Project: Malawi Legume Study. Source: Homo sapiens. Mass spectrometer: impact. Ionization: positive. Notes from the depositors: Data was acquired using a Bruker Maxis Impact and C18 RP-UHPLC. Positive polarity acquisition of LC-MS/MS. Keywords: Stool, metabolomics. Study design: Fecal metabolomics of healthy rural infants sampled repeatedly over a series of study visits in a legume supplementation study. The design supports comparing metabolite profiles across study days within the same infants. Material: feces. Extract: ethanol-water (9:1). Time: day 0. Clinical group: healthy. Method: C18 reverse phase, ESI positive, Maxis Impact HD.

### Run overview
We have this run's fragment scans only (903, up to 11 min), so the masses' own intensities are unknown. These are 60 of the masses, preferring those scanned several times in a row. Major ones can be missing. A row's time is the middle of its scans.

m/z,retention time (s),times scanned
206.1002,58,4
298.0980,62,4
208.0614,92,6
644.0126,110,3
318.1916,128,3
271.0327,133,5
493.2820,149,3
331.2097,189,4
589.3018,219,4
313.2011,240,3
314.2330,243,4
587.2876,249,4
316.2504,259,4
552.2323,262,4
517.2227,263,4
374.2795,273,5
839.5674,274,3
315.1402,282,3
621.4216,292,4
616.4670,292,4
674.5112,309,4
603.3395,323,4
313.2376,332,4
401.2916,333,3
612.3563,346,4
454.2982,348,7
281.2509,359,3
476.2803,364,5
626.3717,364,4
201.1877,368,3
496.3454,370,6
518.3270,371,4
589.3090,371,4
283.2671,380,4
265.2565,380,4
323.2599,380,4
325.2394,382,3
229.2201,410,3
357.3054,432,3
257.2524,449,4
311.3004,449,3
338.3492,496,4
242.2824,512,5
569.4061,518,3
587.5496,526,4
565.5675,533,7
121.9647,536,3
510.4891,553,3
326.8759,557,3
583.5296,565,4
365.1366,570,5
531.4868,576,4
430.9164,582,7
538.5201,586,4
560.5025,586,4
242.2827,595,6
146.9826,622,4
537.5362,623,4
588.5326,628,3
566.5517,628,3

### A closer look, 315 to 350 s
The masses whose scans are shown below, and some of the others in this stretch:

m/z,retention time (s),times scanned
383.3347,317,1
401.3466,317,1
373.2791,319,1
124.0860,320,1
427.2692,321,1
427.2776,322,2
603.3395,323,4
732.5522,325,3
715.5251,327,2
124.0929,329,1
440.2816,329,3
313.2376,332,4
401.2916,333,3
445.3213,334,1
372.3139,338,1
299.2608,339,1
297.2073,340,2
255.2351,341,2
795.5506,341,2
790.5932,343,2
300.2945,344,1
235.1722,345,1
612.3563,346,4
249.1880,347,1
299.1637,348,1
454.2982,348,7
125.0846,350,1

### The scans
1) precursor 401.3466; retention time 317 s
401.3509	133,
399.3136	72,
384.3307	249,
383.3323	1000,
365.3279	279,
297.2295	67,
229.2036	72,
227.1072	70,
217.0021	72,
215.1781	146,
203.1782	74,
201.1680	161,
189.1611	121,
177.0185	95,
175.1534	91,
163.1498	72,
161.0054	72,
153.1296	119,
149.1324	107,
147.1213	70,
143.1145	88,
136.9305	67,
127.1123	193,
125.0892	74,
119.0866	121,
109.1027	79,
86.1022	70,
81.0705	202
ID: Fragments with one fitting formula: 149.1324 C11H17+, 119.0866 C9H11+, 81.0705 C6H9+. Ranked ion formulas (unconfirmed): C24H49O2S+, score 0.11. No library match.

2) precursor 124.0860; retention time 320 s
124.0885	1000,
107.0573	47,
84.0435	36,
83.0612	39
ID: Best ion formula, uncertain: C6H10N3+. This scan alone may not settle the call.

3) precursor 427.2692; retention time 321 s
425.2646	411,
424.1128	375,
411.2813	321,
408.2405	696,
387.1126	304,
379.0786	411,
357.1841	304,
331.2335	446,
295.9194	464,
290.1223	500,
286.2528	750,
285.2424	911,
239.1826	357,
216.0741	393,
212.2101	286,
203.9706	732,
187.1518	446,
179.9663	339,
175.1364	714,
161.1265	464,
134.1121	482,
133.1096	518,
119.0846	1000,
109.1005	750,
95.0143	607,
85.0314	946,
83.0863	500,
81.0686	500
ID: Best ion formula, uncertain: C23H39O7+.

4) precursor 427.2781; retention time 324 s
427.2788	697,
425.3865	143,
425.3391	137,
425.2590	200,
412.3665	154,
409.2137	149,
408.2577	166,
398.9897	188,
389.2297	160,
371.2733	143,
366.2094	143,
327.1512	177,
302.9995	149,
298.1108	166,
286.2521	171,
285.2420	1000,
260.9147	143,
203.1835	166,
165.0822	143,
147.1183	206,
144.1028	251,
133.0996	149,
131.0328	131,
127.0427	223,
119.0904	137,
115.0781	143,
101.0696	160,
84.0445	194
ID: Fragments with one fitting formula: 144.1028 C7H14NO2+, 84.0445 C4H6NO+. No confident formula. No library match.

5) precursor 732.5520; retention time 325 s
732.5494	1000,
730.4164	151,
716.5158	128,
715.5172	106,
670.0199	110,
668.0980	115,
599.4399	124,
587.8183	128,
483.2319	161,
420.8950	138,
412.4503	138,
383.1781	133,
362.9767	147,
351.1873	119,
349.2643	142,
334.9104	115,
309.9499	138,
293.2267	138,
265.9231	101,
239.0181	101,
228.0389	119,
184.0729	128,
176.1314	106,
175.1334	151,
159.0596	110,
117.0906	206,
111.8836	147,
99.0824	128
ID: Lipid: PC 32:1 (C40H78NO8P, [M+H]+).
Fragment ions:
117.0906 C6H13O2+
175.1334 C9H19O3+
184.0729 C5H15NO4P+
293.2267 C22H29+
412.4503 C27H58NO+
732.5494 precursor

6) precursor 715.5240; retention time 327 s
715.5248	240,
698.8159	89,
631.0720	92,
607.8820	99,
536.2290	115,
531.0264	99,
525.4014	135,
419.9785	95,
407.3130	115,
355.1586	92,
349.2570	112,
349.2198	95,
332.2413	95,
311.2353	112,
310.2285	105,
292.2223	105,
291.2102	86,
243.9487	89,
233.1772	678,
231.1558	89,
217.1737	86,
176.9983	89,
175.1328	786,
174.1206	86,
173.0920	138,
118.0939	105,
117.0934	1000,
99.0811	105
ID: Comes out with scan 5, and together they fit one molecule, C40H78NO8P, as [M+H]+ there and [M+H-NH3]+ here. From this scan alone: Best ion formula, uncertain: C36H75O13+. Some main peaks are unassigned, so the spectrum may be mixed.

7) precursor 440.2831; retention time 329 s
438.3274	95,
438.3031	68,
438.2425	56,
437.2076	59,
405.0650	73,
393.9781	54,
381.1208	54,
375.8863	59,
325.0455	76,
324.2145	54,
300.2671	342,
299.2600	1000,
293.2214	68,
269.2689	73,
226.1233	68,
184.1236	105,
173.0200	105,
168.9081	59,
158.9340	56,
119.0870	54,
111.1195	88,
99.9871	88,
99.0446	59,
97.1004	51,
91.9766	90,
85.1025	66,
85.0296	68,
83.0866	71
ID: Fragments with one fitting formula: 97.1004 C7H13+, 85.1025 C6H13+, 85.0296 C4H5O2+, 83.0866 C6H11+. No confident formula. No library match.

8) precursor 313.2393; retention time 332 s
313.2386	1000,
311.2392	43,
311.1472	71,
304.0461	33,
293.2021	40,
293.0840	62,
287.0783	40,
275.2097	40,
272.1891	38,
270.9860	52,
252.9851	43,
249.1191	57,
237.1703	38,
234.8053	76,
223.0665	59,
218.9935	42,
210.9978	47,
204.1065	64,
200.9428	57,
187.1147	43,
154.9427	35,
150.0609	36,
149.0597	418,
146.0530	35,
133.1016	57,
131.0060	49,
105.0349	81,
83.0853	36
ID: Best ion formula, uncertain: C18H33O4+. This scan alone may not settle the call.

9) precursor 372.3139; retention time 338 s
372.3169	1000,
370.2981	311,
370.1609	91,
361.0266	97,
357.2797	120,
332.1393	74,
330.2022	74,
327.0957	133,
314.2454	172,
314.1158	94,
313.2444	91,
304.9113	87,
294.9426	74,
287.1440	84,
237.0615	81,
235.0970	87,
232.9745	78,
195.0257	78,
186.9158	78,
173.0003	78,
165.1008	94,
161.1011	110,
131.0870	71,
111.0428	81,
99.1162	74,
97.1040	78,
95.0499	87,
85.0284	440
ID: Fragments with one fitting formula: 99.1162 C7H15+, 95.0499 C6H7O+, 85.0284 C4H5O2+. Ranked ion formulas (unconfirmed): C21H42NO4+, score 0.16. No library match.

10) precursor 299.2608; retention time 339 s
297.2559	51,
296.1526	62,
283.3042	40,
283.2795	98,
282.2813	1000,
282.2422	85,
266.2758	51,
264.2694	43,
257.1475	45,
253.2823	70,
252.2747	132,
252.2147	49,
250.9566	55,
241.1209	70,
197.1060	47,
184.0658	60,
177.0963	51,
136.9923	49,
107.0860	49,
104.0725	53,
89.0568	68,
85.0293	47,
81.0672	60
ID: Best ion formula, uncertain: C18H35O3+. This scan alone may not settle the call. Some main peaks are unassigned, so the spectrum may be mixed.

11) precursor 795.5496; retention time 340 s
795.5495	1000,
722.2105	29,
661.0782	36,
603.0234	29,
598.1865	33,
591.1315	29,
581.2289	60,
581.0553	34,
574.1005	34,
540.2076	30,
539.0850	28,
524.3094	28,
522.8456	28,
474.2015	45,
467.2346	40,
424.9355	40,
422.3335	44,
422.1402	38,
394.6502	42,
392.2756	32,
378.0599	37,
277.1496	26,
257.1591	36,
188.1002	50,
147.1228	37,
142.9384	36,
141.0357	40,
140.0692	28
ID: Best ion formula, uncertain: C39H80NaO14+. This ion alone may not settle the call.

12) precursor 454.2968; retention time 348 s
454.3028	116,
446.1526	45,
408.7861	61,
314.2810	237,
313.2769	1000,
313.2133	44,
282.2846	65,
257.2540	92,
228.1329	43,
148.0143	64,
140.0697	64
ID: Composition C21H45NO7P+; not identified further. This scan alone may not settle the call.

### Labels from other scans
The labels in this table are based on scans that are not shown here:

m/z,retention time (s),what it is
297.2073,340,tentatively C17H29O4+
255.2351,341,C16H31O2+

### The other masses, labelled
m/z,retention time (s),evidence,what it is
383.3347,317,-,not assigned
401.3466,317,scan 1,not assigned
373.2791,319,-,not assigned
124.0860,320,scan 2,tentatively C6H10N3+
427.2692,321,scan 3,tentatively C23H39O7+
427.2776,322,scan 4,not assigned
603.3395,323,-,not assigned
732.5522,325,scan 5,"PC 32:1, C40H78NO8P [M+H]+"
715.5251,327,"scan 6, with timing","tentatively C36H75O13+ (the spectrum may be mixed), though it may just be [M+H-NH3]+ of the molecule that gives 732.5522 (PC 32:1)"
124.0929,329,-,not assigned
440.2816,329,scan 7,not assigned
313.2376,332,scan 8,tentatively C18H33O4+
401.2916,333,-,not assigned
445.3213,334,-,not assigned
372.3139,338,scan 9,not assigned
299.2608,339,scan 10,tentatively C18H35O3+ (the spectrum may be mixed)
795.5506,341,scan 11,tentatively C39H80NaO14+
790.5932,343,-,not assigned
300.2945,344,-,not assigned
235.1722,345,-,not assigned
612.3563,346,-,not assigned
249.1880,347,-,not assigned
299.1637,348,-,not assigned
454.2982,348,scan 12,probably C21H45NO7P+
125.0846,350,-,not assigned